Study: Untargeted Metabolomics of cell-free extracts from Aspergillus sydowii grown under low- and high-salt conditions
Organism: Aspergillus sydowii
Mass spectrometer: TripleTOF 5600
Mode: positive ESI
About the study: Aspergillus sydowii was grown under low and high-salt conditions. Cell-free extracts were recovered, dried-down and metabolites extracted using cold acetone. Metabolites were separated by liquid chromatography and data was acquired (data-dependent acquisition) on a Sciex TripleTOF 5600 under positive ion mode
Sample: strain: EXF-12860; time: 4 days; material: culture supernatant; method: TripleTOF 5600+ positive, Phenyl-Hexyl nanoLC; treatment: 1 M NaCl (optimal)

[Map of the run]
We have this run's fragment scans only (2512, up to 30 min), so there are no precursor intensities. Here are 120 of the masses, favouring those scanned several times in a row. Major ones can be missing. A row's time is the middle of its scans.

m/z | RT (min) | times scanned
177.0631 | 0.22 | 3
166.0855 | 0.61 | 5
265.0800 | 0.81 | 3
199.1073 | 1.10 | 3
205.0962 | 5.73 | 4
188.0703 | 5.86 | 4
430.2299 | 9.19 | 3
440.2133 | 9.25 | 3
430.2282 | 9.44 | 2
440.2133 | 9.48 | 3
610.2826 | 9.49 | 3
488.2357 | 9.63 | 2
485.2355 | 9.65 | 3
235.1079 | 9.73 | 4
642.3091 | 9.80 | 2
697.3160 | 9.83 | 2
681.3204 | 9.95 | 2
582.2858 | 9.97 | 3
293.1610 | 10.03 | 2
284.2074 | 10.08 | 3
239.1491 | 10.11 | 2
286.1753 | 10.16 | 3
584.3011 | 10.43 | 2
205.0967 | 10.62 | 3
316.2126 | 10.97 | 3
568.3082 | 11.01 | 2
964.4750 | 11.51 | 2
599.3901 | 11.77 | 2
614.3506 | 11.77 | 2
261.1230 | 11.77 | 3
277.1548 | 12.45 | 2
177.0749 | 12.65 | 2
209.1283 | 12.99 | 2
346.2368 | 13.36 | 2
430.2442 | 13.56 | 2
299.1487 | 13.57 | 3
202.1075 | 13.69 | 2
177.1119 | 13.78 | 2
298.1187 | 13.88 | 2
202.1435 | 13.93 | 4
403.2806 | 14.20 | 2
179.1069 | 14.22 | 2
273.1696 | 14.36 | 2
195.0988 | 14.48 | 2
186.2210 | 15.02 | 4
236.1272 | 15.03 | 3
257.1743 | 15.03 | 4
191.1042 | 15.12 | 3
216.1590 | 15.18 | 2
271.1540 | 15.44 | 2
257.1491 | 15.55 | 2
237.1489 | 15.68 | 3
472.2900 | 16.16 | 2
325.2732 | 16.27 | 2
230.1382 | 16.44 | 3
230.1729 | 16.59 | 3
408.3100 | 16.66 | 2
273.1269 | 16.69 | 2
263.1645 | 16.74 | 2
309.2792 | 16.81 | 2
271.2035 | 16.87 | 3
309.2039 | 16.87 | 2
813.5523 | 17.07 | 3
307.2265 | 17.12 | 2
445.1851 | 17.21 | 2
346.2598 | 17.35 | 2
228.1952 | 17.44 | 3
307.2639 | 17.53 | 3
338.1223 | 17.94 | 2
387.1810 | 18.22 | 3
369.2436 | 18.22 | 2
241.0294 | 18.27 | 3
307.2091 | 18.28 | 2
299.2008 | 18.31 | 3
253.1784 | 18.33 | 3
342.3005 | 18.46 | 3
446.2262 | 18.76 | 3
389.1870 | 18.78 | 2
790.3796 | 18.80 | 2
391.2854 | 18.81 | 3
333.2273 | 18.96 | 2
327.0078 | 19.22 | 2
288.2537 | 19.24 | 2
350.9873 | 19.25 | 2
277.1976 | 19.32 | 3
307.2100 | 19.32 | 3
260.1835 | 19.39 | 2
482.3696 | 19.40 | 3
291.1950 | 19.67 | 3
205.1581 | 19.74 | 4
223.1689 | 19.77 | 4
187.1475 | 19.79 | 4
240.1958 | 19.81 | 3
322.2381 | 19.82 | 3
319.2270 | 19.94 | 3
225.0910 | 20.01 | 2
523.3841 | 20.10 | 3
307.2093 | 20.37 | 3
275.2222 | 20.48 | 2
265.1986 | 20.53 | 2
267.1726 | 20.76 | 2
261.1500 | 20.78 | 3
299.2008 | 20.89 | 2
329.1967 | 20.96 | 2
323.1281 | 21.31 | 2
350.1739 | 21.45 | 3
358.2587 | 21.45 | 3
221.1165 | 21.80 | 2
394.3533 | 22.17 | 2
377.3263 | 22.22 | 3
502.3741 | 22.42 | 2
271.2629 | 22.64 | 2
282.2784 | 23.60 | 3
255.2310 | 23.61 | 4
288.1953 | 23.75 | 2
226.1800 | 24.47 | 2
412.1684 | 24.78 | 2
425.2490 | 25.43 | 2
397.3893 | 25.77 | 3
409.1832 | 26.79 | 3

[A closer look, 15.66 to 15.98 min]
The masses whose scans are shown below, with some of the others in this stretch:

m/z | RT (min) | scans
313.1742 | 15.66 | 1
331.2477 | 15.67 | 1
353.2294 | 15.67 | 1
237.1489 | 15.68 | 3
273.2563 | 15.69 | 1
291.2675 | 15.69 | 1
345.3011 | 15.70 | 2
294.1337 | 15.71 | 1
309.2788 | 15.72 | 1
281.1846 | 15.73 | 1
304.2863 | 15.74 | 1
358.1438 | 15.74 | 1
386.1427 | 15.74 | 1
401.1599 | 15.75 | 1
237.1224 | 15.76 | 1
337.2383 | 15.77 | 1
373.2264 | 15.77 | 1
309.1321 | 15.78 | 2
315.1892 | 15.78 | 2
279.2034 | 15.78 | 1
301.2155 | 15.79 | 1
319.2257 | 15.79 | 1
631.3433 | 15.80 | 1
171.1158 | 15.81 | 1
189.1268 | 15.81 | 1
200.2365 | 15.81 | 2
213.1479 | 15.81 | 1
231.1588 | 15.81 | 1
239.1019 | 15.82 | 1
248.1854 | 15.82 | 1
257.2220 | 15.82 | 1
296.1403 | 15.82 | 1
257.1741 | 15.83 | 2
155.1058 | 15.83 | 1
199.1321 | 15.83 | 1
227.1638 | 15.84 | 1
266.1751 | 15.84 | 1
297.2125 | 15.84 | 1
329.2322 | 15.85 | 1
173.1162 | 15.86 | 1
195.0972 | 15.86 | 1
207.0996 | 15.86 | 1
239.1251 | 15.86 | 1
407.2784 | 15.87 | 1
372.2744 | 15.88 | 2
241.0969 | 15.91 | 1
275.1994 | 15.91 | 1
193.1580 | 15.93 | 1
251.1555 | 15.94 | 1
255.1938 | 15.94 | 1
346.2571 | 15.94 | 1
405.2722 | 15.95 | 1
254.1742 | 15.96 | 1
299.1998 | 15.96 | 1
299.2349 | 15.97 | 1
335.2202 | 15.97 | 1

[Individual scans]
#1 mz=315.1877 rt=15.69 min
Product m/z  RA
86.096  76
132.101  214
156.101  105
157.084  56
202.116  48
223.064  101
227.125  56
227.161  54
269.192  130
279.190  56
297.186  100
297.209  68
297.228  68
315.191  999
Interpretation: Best ion formula, uncertain: C15H27N2O5+. A better scan would help confirm this.

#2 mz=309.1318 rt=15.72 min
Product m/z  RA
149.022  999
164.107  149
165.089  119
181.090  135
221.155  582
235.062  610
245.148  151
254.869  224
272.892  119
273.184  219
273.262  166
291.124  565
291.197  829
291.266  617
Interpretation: Neutral losses: H2O to 291.124.

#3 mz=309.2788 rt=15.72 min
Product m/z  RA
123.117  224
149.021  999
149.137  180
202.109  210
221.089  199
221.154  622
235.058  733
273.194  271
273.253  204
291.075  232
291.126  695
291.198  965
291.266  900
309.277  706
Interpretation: Best ion formula, uncertain: C20H37O2+.

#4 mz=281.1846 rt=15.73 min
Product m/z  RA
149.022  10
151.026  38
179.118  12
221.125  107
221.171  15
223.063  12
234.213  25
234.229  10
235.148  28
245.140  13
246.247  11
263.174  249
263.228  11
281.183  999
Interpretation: Likely formula C15H24N2O3 ([M+H]+, ion C15H25N2O3+). A better scan would help confirm this.
Fragment ions: 149.022 = C8H5O3+ | 179.118 = C10H15N2O+ loss of C5H10O2 | 263.174 = C15H23N2O2+ loss of H2O | 281.183 = C15H25N2O3+ (precursor)

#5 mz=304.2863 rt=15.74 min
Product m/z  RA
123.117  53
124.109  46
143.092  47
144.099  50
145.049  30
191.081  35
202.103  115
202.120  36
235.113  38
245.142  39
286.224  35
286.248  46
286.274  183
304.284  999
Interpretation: Neutral losses: H2O to 286.274.

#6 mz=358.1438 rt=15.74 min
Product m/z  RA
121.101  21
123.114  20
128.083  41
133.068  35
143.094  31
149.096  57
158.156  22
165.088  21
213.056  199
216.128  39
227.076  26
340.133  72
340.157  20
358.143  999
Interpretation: Neutral losses: H2O to 340.133. Ranked ion formulas (unconfirmed): C15H24N3O5S+ 0.23.

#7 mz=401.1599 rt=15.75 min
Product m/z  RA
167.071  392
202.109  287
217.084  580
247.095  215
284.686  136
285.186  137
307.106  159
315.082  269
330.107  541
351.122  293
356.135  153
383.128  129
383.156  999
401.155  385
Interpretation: Best ion formula, uncertain: C22H25O7+.

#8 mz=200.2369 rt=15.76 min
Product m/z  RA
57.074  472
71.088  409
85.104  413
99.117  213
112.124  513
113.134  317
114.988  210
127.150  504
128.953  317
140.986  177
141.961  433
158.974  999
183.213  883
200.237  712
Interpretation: The ion is C13H30N+.

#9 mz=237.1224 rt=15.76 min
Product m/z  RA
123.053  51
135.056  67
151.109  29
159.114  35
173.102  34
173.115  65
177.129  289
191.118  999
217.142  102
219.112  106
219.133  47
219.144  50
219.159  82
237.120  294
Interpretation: Neutral losses: H2O to 219.112, CH2O2 to 191.118. Ranked ion formulas (unconfirmed): C12H17N2O3+ 0.91. The first would be C12H16N2O3 as [M+H]+. Assuming C12H17N2O3+: fragment formulas: 219.112 C12H15N2O2+, 191.118 C11H15N2O+, 135.056 C7H7N2O+.

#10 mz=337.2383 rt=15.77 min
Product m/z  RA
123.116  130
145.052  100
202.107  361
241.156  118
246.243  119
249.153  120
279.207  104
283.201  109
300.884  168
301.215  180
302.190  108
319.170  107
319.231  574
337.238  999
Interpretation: Best ion formula, uncertain: C20H33O4+.

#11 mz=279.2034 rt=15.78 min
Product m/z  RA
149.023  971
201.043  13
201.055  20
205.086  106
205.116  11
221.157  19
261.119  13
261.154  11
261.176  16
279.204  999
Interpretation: The ion is C14H28N2NaO2+. Another ion of the same compound would help confirm this.

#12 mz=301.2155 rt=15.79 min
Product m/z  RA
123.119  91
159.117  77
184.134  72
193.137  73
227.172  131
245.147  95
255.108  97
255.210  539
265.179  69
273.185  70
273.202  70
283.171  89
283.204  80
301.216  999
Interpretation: Best ion formula, uncertain: C20H29O2+.

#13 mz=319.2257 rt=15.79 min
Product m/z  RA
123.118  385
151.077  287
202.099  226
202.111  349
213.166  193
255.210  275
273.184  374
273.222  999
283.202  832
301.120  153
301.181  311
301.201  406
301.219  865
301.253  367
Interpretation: Neutral losses: CH2O2 to 273.222, C2H6O to 273.184, CH2O2 + H2O to 255.210. Fragments with one fitting formula: 123.118 C9H15+.

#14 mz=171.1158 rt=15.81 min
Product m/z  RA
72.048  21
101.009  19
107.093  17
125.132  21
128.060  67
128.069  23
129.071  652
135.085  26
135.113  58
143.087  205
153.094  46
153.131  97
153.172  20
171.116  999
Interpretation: Best ion formula, uncertain: C13H15+. Another ion of the same compound would help confirm this.
Fragment ions: 129.071 = C10H9+ loss of C3H6 | 143.087 = C11H11+ loss of C2H4 | 171.116 = C13H15+ (precursor)

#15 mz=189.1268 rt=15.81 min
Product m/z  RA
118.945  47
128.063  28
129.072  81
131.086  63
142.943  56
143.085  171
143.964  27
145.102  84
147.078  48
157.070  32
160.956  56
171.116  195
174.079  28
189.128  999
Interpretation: Likely formula C13H16O ([M+H]+, ion C13H17O+).
Fragment ions: 129.072 = C10H9+ loss of C3H8O | 131.086 = C10H11+ loss of C3H6O | 143.085 = C11H11+ loss of C2H6O | 145.102 = C11H13+ loss of C2H4O | 171.116 = C13H15+ loss of H2O | 189.128 = C13H17O+ (precursor)

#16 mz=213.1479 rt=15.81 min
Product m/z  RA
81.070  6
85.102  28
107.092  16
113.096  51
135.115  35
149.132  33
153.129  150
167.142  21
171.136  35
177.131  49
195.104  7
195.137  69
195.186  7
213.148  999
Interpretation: Likely formula C12H20O3 ([M+H]+, ion C12H21O3+).
Fragment ions: 81.070 = C6H9+ loss of C6H12O3 | 85.102 = C6H13+ loss of C6H8O3 | 113.096 = C7H13O+ loss of C5H8O2 | 149.132 = C11H17+ loss of CH2O2 + H2O | 153.129 = C10H17O+ loss of C2H4O2 | 167.142 = C11H19O+ loss of CH2O2 | 195.137 = C12H19O2+ loss of H2O | 213.148 = C12H21O3+ (precursor)
Structure candidates for C12H20O3 [M+H]+, most likely first: Dihydrojasmonic Acid, CCCCCC1C(=O)CCC1CC(=O)O: 0.20 | CCCCCCC(=O)CC1CCC(=O)O1 (in silico): 0.04 | none of these: 0.76

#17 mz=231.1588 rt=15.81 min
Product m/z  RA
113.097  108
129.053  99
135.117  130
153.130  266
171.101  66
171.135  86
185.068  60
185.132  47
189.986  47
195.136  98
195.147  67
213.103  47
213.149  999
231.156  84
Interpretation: Best ion formula, uncertain: C12H23O4+. A better scan would help confirm this.
Fragment ions: 113.097 = C7H13O+ loss of C5H10O3 | 129.053 = C6H9O3+ loss of C6H14O | 135.117 = C10H15+ | 171.101 = C9H15O3+ loss of C3H8O | 213.149 = C12H21O3+ loss of H2O

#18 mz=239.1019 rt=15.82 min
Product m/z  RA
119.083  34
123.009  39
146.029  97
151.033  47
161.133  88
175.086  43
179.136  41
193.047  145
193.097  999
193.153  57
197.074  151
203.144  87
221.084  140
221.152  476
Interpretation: Best ion formula, uncertain: C11H15N2O4+.
Fragment ions: 175.086 = C10H11N2O+ loss of CH2O2 + H2O | 193.097 = C10H13N2O2+ loss of CH2O2
Structure candidates for C11H14N2O4 [M+H]+, most likely first: CC(C)C(NC(=O)c1ccc[nH]c1=O)C(=O)O: 0.35 | none of these: 0.65

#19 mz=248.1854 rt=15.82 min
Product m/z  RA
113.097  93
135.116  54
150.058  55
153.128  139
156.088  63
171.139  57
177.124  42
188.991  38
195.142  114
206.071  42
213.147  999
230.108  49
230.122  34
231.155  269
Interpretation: Best ion formula, uncertain: C12H26NO4+. Another ion of the same compound would help confirm this.
Fragment ions: 113.097 = C7H13O+ loss of C5H13NO3 | 135.116 = C10H15+ | 153.128 = C10H17O+ | 171.139 = C10H19O2+ loss of C2H7NO2 | 213.147 = C12H21O3+ loss of H2O + NH3

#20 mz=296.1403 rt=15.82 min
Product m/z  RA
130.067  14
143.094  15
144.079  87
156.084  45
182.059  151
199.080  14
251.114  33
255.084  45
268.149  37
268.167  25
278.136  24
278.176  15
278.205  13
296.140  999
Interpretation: Best ion formula, uncertain: C17H18N3O2+. A better scan would help confirm this.

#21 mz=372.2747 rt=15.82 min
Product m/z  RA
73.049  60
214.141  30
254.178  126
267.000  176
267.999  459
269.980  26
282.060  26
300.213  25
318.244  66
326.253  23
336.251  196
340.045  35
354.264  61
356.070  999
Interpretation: Best ion formula, uncertain: C20H38NO5+. Much of the strong signal is not assigned to this ion.

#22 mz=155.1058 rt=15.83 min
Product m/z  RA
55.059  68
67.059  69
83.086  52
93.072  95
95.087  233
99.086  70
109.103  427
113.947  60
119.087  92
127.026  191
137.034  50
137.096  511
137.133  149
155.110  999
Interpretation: Neutral losses: H2O to 137.096. Ranked ion formulas (unconfirmed): C9H15O2+ 0.93. The first would be C9H14O2 as [M+H]+. Assuming C9H15O2+: fragment formulas: 137.096 C9H13O+, 119.087 C9H11+, 109.103 C8H13+, 95.087 C7H11+, 83.086 C6H11+. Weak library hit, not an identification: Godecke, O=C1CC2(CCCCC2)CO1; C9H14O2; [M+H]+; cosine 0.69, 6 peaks.

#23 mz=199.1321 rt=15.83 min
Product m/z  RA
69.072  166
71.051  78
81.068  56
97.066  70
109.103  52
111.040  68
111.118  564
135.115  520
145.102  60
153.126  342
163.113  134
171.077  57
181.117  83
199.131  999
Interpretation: Likely formula C11H18O3 ([M+H]+, ion C11H19O3+).
Fragment ions: 71.051 = C4H7O+ loss of C7H12O2 | 97.066 = C6H9O+ loss of C5H10O2 | 111.118 = C8H15+ loss of C3H4O3 | 135.115 = C10H15+ loss of CH2O2 + H2O | 145.102 = C11H13+ loss of 3 H2O | 153.126 = C10H17O+ loss of CH2O2 | 163.113 = C11H15O+ loss of 2 H2O | 199.131 = C11H19O3+ (precursor)

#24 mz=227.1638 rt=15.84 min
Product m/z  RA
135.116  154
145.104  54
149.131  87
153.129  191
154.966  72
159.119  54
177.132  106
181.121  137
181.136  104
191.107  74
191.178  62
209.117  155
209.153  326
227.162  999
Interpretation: Neutral losses: H2O to 209.153, C2H6O to 181.121. Fragments with one fitting formula: 153.129 C10H17O+.

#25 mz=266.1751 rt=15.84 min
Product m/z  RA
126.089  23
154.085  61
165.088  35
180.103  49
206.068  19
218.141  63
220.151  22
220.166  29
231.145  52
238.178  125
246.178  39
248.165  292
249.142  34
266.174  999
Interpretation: The ion is C15H24NO3+.

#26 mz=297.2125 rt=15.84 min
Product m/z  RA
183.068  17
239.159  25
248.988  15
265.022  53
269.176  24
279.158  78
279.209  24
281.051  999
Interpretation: Reads as siloxane background ion.

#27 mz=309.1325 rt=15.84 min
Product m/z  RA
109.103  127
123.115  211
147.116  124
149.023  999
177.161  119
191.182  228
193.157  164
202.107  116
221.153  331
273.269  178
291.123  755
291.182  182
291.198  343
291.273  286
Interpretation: Best ion formula, uncertain: C16H21O6+.
Fragment ions: 109.103 = C8H13+ | 147.116 = C11H15+ loss of C5H6O6 | 149.023 = C8H5O3+ loss of C8H16O3 | 221.153 = C14H21O2+ loss of C2O4 | 291.123 = C16H19O5+ loss of H2O

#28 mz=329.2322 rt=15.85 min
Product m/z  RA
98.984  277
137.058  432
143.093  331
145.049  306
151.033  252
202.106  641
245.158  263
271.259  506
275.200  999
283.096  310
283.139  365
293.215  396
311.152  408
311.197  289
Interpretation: Best ion formula, uncertain: C18H33O5+.

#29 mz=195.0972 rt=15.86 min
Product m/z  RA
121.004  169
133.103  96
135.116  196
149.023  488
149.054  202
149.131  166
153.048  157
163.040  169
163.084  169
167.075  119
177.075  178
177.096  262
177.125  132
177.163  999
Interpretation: The ion is C9H16NaO3+. Another ion of the same compound would help confirm this.

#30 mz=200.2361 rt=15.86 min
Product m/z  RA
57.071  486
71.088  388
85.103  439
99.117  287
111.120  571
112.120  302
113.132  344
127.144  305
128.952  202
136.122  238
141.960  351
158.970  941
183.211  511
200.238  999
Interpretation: The ion is C13H30N+.

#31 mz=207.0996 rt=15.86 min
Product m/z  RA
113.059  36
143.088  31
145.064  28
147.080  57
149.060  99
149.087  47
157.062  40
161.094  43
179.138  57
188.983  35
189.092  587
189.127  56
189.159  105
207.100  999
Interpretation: Best ion formula, uncertain: C12H15O3+.
Fragment ions: 113.059 = C6H9O2+ loss of C6H6O | 145.064 = C10H9O+ loss of C2H6O2 | 147.080 = C10H11O+ loss of C2H4O2 | 149.060 = C9H9O2+ loss of C3H6O | 189.092 = C12H13O2+ loss of H2O | 207.100 = C12H15O3+ (precursor)

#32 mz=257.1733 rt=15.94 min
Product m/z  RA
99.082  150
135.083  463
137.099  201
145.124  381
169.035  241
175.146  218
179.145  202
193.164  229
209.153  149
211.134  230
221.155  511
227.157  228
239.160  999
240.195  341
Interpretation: Best ion formula, uncertain: C14H25O4+.

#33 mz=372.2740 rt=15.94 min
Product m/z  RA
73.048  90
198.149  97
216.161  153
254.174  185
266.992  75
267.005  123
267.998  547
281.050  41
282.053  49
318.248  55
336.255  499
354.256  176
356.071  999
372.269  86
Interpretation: Best ion formula, uncertain: C20H38NO5+. Much of the strong signal is not assigned to this ion.

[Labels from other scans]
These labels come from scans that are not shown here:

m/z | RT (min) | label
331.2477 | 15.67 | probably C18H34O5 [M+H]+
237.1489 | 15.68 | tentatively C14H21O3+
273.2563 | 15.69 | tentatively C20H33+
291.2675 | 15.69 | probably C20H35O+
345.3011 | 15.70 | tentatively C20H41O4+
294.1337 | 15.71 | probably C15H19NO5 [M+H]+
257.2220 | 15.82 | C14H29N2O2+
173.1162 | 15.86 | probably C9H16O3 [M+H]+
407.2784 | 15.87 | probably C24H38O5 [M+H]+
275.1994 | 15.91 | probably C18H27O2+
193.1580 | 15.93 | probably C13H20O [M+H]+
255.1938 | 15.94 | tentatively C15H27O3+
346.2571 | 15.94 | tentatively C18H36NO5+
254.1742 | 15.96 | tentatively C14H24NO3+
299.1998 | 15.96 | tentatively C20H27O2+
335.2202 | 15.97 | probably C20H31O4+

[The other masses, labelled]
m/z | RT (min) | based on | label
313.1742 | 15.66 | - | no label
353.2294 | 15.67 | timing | probably [M+Na]+ of the molecule that gives 331.2477 (C18H34O5)
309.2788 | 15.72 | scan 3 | tentatively C20H37O2+
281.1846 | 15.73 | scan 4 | probably C15H24N2O3 [M+H]+
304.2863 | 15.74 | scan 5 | no label
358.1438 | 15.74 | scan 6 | no label
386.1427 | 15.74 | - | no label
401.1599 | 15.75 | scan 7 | tentatively C22H25O7+
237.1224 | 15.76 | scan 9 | no label
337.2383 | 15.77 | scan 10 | tentatively C20H33O4+
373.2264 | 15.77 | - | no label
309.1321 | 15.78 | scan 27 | tentatively C16H21O6+
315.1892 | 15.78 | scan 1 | tentatively C15H27N2O5+
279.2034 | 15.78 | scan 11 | probably C14H28N2NaO2+
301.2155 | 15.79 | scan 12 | tentatively C20H29O2+
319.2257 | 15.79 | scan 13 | no label
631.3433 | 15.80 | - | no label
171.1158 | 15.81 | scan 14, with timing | probably [M+H-H2O]+ of the molecule that gives 189.1268 (C13H16O)
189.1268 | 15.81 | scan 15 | probably C13H16O [M+H]+
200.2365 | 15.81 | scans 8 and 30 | probably C13H30N+
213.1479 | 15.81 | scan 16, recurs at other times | probably C12H20O3 [M+H]+ (perhaps background, or a peak's tail)
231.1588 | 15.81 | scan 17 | tentatively C12H23O4+
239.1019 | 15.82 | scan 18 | tentatively C11H15N2O4+
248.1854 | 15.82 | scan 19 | tentatively C12H26NO4+
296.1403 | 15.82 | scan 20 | tentatively C17H18N3O2+
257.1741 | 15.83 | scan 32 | tentatively C14H25O4+
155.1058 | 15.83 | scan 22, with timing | probably [M+H-H2O]+ of the molecule that gives 173.1162 (C9H16O3)
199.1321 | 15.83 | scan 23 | probably C11H18O3 [M+H]+
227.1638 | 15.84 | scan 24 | no label
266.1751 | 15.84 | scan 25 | probably C15H24NO3+
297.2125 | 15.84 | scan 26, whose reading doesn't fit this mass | no label
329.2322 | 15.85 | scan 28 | tentatively C18H33O5+
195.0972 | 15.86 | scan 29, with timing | probably [M+Na]+ of the molecule that gives 173.1162 (C9H16O3)
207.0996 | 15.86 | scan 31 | tentatively C12H15O3+
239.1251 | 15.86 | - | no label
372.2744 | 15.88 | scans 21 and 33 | tentatively C20H38NO5+ (the spectrum may be mixed)
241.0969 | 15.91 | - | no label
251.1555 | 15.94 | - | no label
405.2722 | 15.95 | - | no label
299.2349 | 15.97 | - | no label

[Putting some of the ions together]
- At 15.67 min, 2 masses probably come from one molecule, C18H34O5: 331.2477 [M+H]+ and 353.2294 [M+Na]+.
- At 15.81 min, 2 masses probably come from one molecule, C13H16O: 189.1268 [M+H]+ and 171.1158 [M+H-H2O]+.
- At 15.86 min, 3 masses probably come from one molecule, C9H16O3: 173.1162 [M+H]+, 195.0972 [M+Na]+ and 155.1058 [M+H-H2O]+.